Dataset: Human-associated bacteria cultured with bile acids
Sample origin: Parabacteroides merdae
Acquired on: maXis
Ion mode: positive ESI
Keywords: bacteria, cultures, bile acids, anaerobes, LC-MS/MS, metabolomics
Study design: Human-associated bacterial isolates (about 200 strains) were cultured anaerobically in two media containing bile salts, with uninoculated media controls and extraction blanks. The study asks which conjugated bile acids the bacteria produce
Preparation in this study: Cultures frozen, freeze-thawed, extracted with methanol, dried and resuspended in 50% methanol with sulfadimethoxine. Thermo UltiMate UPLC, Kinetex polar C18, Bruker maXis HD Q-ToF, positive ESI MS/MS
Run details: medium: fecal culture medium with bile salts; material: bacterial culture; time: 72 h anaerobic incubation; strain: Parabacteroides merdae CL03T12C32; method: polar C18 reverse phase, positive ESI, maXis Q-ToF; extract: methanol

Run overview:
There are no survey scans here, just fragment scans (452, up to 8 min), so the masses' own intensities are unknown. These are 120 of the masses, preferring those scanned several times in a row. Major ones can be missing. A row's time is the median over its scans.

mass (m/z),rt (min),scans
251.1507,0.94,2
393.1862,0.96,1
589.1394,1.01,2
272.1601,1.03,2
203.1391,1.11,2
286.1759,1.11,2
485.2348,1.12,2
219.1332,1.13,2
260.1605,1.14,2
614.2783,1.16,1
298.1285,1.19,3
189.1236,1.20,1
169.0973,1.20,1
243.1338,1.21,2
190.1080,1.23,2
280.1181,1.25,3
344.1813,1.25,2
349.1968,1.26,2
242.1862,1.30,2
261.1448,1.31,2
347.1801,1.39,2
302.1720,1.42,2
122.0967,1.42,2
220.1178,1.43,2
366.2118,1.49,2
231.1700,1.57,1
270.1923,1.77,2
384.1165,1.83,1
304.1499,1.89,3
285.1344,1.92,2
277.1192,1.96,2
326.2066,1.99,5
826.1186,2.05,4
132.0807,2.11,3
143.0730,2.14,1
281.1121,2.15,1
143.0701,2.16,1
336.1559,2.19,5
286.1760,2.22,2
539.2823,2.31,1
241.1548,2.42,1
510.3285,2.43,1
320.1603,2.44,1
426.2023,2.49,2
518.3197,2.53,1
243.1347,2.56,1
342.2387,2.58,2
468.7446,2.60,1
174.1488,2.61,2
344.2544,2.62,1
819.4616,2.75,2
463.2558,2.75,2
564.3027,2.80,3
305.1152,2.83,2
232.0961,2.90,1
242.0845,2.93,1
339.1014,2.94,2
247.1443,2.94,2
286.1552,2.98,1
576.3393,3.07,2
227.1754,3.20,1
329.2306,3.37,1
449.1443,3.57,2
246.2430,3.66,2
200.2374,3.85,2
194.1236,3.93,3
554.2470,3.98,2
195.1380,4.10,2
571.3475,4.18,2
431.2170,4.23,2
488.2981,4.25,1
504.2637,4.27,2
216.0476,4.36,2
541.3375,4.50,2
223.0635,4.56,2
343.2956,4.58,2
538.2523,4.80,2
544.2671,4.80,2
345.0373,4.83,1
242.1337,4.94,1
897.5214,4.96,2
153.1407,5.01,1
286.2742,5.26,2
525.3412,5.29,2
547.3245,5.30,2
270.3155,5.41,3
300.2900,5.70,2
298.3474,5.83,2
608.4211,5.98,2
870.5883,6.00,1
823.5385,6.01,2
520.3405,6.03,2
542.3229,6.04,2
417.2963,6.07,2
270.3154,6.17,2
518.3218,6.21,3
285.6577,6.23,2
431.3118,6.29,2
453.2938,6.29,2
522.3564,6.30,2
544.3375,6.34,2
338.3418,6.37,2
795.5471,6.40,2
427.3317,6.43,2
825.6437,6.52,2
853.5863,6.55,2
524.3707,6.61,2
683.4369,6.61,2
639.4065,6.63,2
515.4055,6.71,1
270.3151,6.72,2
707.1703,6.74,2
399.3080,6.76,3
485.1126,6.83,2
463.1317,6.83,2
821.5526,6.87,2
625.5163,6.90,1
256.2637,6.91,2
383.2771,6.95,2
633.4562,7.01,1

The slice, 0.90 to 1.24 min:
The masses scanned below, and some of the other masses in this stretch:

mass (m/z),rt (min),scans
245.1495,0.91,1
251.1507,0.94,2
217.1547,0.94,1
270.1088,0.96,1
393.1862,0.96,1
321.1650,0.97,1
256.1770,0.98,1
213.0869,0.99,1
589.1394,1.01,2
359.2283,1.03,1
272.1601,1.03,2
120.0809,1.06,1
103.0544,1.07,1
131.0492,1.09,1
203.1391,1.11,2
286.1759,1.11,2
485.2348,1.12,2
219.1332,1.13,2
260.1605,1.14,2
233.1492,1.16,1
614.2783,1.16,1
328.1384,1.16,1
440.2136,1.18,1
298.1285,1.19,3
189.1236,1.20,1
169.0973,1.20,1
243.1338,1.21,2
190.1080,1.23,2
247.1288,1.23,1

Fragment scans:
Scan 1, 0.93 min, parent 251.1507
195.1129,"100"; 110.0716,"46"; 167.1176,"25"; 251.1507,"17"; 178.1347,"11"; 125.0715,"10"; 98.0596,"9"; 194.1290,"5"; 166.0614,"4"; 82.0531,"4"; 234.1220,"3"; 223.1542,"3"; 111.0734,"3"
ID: C12H19N4O2+; most likely C12H18N4O2 as [M+H]+. No structure assigned.
Fragment ions:
98.0596 C5H8NO+ (loss of C7H11N3O)
110.0716 C5H8N3+ (loss of C7H11NO2)
125.0715 C6H9N2O+ (loss of C6H10N2O)
166.0614 C7H8N3O2+ (loss of C5H11N)
167.1176 C9H15N2O+ (loss of C3H4N2O)
178.1347 C10H16N3+ (loss of C2H3NO2)
194.1290 C10H16N3O+ (loss of C2H3NO)
195.1129 C10H15N2O2+ (loss of C2H4N2)
251.1507 C12H19N4O2+ (precursor)
Ranked candidates for C12H18N4O2 [M+H]+:
Cyclo(histidyl-leucyl), CC(C)CC1NC(=O)C(Cc2cnc[nH]2)NC1=O 0.37
not listed 0.63

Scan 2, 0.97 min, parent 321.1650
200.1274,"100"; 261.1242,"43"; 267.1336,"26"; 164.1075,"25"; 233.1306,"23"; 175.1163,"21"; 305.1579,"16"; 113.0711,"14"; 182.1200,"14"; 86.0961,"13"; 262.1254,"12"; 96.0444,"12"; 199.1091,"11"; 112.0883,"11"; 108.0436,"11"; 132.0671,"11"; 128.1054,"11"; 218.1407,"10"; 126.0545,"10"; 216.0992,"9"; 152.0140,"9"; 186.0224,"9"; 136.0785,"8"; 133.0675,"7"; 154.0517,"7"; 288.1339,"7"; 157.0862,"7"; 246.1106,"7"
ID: Precursor loses 3 H2O to 267.1336. Small ions: 164.1075 C10H14NO+, 157.0862 C8H13O3+, 113.0711 C5H9N2O+, 86.0961 C5H12N+.

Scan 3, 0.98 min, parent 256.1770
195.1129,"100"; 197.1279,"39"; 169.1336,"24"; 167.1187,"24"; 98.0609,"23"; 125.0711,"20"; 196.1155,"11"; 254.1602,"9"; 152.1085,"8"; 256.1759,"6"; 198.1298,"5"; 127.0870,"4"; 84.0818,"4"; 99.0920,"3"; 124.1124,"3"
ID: Tentative composition C11H22N5O2+.
Fragment ions:
98.0609 C5H8NO+ (loss of C6H14N4O)
125.0711 C6H9N2O+ (loss of C5H13N3O)
127.0870 C6H11N2O+ (loss of C5H11N3O)
167.1187 C9H15N2O+ (loss of C2H7N3O)
169.1336 C9H17N2O+ (loss of C2H5N3O)
195.1129 C10H15N2O2+ (loss of CH7N3)
197.1279 C10H17N2O2+ (loss of CH5N3)
256.1759 C11H22N5O2+ (precursor)
Ranked candidates for C11H21N5O2 [M+H]+:
CC(C)C1NC(=O)C(CCCNC(=N)N)NC1=O (in silico) 0.16
not listed 0.84

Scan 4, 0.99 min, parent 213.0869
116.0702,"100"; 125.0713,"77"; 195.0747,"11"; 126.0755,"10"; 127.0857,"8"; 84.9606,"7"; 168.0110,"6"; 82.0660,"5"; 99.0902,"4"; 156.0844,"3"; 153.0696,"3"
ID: The ion is C9H13N2O4+. Likely class: Carboxylic acids and derivatives. A better scan would help confirm this.
Fragment ions:
82.0660 C5H8N+ (loss of C4H5NO4)
116.0702 C5H10NO2+ (loss of C4H3NO2)
125.0713 C6H9N2O+ (loss of C3H4O3)
127.0857 C6H11N2O+ (loss of C3H2O3)

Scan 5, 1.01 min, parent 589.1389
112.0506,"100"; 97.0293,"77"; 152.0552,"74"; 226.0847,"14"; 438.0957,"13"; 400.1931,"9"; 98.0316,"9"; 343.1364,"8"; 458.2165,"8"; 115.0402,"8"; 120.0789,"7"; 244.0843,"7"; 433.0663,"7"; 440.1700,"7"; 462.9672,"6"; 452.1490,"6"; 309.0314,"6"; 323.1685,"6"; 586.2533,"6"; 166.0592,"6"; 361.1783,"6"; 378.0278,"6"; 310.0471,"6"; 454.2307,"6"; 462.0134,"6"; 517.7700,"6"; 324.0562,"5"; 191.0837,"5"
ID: C19H26N8O12P+; most likely C19H25N8O12P as [M+H]+. No structure assigned.
Fragment ions:
97.0293 C5H5O2+
112.0506 C4H6N3O+
152.0552 C4H10NO5+
191.0837 C8H16O3P+
Ranked candidates for C19H25N8O12P [M+H]+:
Nc1ccn(C2OC(COP(=O)(O)OC3C(CO)OC(n4cnc5c(=O)[nH]c(N)nc54)C3O)C(O)C2O)c(=O)n1 0.24
Nc1ccn(C2OC(CO)C(OP(=O)(O)OCC3OC(n4cnc5c(=O)[nH]c(N)nc54)C(O)C3O)C2O)c(=O)n1 0.13
N=c1ccn(C2OC(CO)C(O)C2OP(=O)(O)OCC2OC(n3cnc4c(O)nc(=N)[nH]c43)C(O)C2O)c(O)n1 0.05
Nc1ccn(C2OC(COP(=O)(O)OC3C(O)C(CO)OC3n3cnc4c(=O)[nH]c(N)nc43)C(O)C2O)c(=O)n1 0.03
not listed 0.55

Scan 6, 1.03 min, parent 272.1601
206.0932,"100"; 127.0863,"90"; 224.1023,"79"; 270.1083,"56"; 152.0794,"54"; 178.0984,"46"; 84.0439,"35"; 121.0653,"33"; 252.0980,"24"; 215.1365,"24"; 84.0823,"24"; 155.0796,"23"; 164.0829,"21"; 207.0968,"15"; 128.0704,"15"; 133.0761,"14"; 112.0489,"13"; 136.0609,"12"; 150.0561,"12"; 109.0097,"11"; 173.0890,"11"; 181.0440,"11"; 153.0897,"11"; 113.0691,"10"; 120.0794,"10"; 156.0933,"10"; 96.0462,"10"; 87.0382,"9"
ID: The ion is C12H22N3O4+. A better scan would help confirm this.
Fragment ions:
84.0439 C4H6NO+ (loss of C8H16N2O3)
121.0653 C8H9O+ (loss of C4H13N3O3)
127.0863 C6H11N2O+ (loss of C6H11NO3)
128.0704 C6H10NO2+ (loss of C6H12N2O2)
133.0761 C8H9N2+
136.0609 C4H10NO4+ (loss of C8H12N2)
153.0897 C7H11N3O+•
164.0829 C10H12O2+•
178.0984 C9H12N3O+
206.0932 C10H12N3O2+
224.1023 C10H14N3O3+
Ranked candidates for C12H21N3O4 [M+H]+:
Gly-Pro-Val, CC(C)C(NC(=O)C1CCCN1C(=O)CN)C(=O)O 0.18
not listed 0.82

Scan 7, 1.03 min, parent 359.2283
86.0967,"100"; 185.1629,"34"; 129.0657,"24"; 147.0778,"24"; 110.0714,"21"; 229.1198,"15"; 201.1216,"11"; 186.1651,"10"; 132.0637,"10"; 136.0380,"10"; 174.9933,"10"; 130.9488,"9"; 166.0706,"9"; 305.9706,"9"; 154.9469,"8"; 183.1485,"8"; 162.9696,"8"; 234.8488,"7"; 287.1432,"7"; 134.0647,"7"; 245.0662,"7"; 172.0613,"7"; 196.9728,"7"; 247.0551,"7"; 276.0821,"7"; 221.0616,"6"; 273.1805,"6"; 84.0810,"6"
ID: Tentative composition C16H31N4O5+. A better scan would help confirm this.
Fragment ions:
84.0810 C5H10N+
86.0967 C5H12N+
110.0714 C5H8N3+
129.0657 C5H9N2O2+
136.0380 C5H4N4O+•
166.0706 C5H12NO5+ (loss of C11H19N3)
172.0613 C7H10NO4+ (loss of C9H21N3O)
183.1485 C10H19N2O+ (loss of C6H12N2O4)
229.1198 C13H15N3O+•
273.1805 C13H25N2O4+ (loss of C3H6N2O)
Ranked candidates for C16H30N4O5 [M+H]+:
Leu-Val-Gln, CC(C)CC(N)C(=O)NC(C(=O)NC(CCC(N)=O)C(=O)O)C(C)C 0.16
Val-Ile-Gln, CCC(C)C(NC(=O)C(N)C(C)C)C(=O)NC(CCC(N)=O)C(=O)O 0.06
Ile-Val-Gln, CCC(C)C(N)C(=O)NC(C(=O)NC(CCC(N)=O)C(=O)O)C(C)C 0.06
Val-Leu-Gln, CC(C)CC(NC(=O)C(N)C(C)C)C(=O)NC(CCC(N)=O)C(=O)O 0.03
not listed 0.69

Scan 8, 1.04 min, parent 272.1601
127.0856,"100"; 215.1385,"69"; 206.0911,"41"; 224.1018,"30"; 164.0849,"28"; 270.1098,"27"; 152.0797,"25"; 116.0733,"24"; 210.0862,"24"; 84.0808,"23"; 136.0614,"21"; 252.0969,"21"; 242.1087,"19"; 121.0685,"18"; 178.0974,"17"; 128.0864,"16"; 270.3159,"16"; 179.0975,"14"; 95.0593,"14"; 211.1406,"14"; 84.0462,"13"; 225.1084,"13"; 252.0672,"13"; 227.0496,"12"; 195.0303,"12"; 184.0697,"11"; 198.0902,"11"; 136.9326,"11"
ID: The ion is C12H22N3O4+. A better scan would help confirm this.

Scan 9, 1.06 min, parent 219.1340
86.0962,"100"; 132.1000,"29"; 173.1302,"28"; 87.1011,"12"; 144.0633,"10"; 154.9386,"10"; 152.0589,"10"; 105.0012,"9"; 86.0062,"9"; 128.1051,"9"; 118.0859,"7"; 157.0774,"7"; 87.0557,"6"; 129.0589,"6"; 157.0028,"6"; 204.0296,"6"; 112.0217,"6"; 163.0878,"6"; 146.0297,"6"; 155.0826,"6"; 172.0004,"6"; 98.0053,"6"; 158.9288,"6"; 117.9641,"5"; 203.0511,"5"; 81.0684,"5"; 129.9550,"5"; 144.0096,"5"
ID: The ion is C9H19N2O4+.
Fragment ions:
86.0962 C5H12N+ (loss of C4H7NO4)
87.0557 C3H7N2O+ (loss of C6H12O3)
118.0859 C5H12NO2+ (loss of C4H7NO2)

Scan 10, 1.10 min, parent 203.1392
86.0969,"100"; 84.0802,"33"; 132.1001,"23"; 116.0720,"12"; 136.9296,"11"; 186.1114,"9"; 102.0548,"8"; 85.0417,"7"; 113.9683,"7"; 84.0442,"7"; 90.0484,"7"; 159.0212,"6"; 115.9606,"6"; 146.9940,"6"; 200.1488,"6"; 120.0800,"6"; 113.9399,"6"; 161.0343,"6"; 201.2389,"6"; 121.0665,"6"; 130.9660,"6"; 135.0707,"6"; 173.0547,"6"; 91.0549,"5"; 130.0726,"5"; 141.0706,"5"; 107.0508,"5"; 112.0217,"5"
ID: C9H19N2O3+; most likely C9H18N2O3 as [M+H]+. No structure assigned.
Fragment ions:
84.0442 C4H6NO+ (loss of C5H13NO2)
84.0802 C5H10N+ (loss of C4H9NO3)
86.0969 C5H12N+ (loss of C4H7NO3)
91.0549 C7H7+
102.0548 C4H8NO2+ (loss of C5H11NO)
120.0800 C8H10N+
186.1114 C9H16NO3+ (loss of NH3)
Ranked candidates for C9H18N2O3 [M+H]+:
Ala-Ile, CCC(C)C(NC(=O)C(C)N)C(=O)O 0.10
Ala-Leu, CC(C)CC(NC(=O)C(C)N)C(=O)O 0.04
2-(3-aminopropanoylamino)-3-methylpentanoic acid, CCC(C)C(NC(=O)CCN)C(=O)O 0.04
not listed 0.82

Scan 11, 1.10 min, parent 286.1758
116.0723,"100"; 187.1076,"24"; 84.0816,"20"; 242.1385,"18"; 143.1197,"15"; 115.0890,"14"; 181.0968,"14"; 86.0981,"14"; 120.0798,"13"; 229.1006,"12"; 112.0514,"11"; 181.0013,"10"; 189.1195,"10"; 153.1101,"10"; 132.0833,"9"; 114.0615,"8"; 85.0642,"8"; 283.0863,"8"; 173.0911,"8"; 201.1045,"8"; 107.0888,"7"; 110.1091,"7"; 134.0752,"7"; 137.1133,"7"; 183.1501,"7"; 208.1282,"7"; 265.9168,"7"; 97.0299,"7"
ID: The ion is C13H24N3O4+. A better scan would help confirm this. Much of the strong signal is not assigned to this ion.

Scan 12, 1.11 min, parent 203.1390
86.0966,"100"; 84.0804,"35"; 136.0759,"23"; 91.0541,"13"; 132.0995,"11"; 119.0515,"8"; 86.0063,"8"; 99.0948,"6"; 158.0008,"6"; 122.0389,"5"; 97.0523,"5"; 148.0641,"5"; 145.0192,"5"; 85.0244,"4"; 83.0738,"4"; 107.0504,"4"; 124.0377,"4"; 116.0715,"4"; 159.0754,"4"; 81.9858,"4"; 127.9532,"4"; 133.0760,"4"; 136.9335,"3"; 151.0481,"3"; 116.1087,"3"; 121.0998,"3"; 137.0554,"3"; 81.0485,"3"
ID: C9H19N2O3+; most likely C9H18N2O3 as [M+H]+. No structure assigned.
Fragment ions:
84.0804 C5H10N+ (loss of C4H9NO3)
86.0966 C5H12N+ (loss of C4H7NO3)
91.0541 C7H7+
136.0759 C8H10NO+
Ranked candidates for C9H18N2O3 [M+H]+:
Leu-ala, CC(C)CC(N)C(=O)NC(C)C(=O)O 0.04
Ala-Ile, CCC(C)C(NC(=O)C(C)N)C(=O)O 0.04
H-Beta-Ala-Leu-OH, CC(C)CC(NC(=O)CCN)C(=O)O 0.04
Ala-Leu, CC(C)CC(NC(=O)C(C)N)C(=O)O 0.03
not listed 0.85

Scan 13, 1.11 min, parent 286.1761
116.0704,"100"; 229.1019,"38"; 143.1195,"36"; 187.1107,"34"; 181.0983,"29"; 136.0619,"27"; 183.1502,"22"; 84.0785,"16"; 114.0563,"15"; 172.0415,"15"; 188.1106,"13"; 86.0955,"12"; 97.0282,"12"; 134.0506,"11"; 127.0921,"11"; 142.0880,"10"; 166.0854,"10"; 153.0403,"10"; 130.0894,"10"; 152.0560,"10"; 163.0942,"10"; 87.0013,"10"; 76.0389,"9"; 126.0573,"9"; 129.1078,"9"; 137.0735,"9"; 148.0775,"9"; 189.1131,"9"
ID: The ion is C13H24N3O4+. A better scan would help confirm this.

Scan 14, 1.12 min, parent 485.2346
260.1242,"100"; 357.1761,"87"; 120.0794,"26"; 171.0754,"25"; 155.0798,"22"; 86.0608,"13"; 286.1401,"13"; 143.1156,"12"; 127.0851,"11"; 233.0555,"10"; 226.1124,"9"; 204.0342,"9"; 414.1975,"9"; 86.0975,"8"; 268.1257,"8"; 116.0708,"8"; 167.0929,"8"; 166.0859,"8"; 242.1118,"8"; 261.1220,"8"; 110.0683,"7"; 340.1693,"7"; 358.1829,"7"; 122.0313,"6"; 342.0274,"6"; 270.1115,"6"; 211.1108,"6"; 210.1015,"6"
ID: Tentative composition C20H33N6O8+. A better scan would help confirm this.
Fragment ions:
86.0608 C4H8NO+
116.0708 C5H10NO2+
155.0798 C5H9N5O+•
166.0859 C9H12NO2+
167.0929 C7H11N4O+
210.1015 C13H12N3+
211.1108 C15H15O+
233.0555 C11H9N2O4+
260.1242 C10H18N3O5+
268.1257 C7H18N5O6+
286.1401 C12H20N3O5+ (loss of C8H13N3O3)
357.1761 C15H25N4O6+ (loss of C5H8N2O2)
414.1975 C17H28N5O7+ (loss of C3H5NO)

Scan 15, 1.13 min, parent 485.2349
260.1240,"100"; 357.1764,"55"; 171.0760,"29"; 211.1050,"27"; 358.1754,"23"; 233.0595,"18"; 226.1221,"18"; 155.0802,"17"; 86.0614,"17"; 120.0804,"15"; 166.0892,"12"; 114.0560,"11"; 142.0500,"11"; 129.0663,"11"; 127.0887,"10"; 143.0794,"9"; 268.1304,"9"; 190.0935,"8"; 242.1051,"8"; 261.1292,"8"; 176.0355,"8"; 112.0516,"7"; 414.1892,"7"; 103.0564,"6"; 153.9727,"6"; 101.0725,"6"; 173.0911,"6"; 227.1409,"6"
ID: Tentative composition C20H33N6O8+. A better scan would help confirm this.
Fragment ions:
120.0804 C8H10N+
129.0663 C5H9N2O2+
142.0500 C6H8NO3+
155.0802 C5H9N5O+•
171.0760 C7H11N2O3+
190.0935 C5H12N5O3+
226.1221 C15H16NO+
233.0595 C16H9O2+
260.1240 C10H18N3O5+
357.1764 C15H25N4O6+ (loss of C5H8N2O2)
358.1754 C19H24N3O4+
414.1892 C18H28N3O8+ (loss of C2H5N3)

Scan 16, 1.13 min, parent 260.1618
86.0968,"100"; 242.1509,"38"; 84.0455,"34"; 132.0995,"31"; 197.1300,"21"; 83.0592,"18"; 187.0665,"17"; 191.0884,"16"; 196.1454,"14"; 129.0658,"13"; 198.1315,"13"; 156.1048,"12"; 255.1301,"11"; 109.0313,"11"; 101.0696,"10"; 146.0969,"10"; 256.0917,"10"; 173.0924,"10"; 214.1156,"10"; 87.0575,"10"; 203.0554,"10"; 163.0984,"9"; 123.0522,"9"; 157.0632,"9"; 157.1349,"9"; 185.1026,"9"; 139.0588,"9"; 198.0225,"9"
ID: The ion is C11H22N3O4+. A better scan would help confirm this.

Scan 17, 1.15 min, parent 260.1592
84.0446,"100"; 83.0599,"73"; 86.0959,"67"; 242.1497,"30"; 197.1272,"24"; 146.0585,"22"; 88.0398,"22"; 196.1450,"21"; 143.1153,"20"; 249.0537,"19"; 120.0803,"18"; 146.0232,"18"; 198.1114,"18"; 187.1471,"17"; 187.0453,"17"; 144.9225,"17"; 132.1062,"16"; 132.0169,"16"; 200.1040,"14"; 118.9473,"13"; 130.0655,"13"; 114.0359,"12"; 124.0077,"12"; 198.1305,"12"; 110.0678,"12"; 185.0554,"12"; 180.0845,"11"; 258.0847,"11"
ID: C11H22N3O4+; most likely C11H21N3O4 as [M+H]+. No structure assigned. A better scan would help confirm this.
Fragment ions:
83.0599 C4H7N2+ (loss of C7H15NO4)
84.0446 C4H6NO+ (loss of C7H16N2O3)
86.0959 C5H12N+ (loss of C6H10N2O4)
88.0398 C3H6NO2+ (loss of C8H16N2O2)
120.0803 C8H10N+
130.0655 C9H8N+
196.1450 C10H18N3O+ (loss of CH2O2 + H2O)
198.1114 C10H16NO3+ (loss of CH6N2O)
242.1497 C11H20N3O3+ (loss of H2O)
Ranked candidates for C11H21N3O4 [M+H]+:
Gln-Leu, CC(C)CC(NC(=O)C(N)CCC(N)=O)C(=O)O 0.44
Gln-Ile, CCC(C)C(NC(=O)C(N)CCC(N)=O)C(=O)O 0.04
not listed 0.52

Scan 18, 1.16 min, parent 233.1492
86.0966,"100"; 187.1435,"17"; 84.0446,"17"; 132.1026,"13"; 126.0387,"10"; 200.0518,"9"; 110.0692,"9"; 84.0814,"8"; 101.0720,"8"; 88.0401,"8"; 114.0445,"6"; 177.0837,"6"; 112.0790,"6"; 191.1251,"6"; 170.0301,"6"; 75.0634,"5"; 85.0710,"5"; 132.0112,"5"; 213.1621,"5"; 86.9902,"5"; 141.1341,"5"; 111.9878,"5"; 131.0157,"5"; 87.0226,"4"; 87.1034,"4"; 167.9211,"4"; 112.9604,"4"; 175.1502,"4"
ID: C10H21N2O4+; most likely C10H20N2O4 as [M+H]+. No structure assigned. Likely class: Carboxylic acids and derivatives.
Fragment ions:
84.0446 C4H6NO+ (loss of C6H15NO3)
84.0814 C5H10N+ (loss of C5H11NO4)
86.0966 C5H12N+ (loss of C5H9NO4)
88.0401 C3H6NO2+ (loss of C7H15NO2)
132.1026 C6H14NO2+ (loss of C4H7NO2)
187.1435 C9H19N2O2+ (loss of CH2O2)

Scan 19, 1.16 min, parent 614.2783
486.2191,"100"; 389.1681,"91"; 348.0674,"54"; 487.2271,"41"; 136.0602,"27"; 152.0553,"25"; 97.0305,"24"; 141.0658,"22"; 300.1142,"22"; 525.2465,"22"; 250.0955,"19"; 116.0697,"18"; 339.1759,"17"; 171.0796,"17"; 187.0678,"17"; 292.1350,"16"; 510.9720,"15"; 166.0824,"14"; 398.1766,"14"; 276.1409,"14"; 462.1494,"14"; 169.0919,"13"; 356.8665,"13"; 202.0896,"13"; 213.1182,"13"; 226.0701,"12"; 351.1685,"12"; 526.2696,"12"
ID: Small ions: 141.0658 C6H9N2O2+, 116.0697 C5H10NO2+.

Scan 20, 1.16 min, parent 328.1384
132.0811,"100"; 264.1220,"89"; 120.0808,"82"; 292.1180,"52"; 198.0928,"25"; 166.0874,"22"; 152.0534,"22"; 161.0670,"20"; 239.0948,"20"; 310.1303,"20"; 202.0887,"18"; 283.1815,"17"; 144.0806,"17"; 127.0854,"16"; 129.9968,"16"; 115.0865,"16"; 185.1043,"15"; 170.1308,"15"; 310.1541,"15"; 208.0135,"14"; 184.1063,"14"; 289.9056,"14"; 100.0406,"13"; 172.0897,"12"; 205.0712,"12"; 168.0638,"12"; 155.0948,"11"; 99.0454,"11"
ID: Tentative composition C15H22NO7+.
Fragment ions:
120.0808 C8H10N+
132.0811 C9H10N+ (loss of C6H12O7)
144.0806 C10H10N+ (loss of C5H12O7)
205.0712 C8H13O6+ (loss of C7H9NO)
239.0948 C15H13NO2+•
264.1220 C14H18NO4+ (loss of CH2O2 + H2O)
292.1180 C15H18NO5+ (loss of 2 H2O)
310.1303 C15H20NO6+ (loss of H2O)

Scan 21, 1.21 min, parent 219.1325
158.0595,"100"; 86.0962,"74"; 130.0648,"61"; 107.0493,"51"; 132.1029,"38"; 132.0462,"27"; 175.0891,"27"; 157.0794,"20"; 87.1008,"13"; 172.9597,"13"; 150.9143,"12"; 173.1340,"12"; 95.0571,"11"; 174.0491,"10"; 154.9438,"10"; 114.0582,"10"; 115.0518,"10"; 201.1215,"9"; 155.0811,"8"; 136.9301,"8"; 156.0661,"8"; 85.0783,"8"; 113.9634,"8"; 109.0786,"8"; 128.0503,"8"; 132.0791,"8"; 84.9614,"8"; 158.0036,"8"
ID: The ion is C9H19N2O4+. A better scan would help confirm this. Much of the strong signal is not assigned to this ion.

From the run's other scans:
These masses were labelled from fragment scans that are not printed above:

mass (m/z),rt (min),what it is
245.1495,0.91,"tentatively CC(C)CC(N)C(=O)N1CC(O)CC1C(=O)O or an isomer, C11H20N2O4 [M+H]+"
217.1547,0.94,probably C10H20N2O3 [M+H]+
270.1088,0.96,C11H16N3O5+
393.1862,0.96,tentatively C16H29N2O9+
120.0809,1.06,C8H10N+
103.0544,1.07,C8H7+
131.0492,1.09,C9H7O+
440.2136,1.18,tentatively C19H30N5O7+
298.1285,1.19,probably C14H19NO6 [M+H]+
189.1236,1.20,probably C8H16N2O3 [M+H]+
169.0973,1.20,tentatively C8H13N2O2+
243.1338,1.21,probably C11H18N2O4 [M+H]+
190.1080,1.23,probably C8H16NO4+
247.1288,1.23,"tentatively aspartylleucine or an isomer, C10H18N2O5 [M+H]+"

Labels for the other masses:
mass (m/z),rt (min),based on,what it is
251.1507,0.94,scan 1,probably C12H18N4O2 [M+H]+
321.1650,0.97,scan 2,unlabelled
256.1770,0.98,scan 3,tentatively C11H22N5O2+
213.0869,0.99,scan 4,probably C9H13N2O4+
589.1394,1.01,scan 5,probably C19H25N8O12P [M+H]+
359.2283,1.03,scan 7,tentatively C16H31N4O5+
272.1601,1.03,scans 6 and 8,probably C12H22N3O4+
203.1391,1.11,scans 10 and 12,probably C9H18N2O3 [M+H]+
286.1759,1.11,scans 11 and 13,probably C13H24N3O4+ (the spectrum may be mixed)
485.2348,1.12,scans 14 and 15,tentatively C20H33N6O8+
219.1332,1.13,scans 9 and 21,C9H19N2O4+
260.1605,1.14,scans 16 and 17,probably C11H21N3O4 [M+H]+
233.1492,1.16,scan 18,probably C10H20N2O4 [M+H]+
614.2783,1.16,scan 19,unlabelled
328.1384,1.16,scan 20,tentatively C15H22NO7+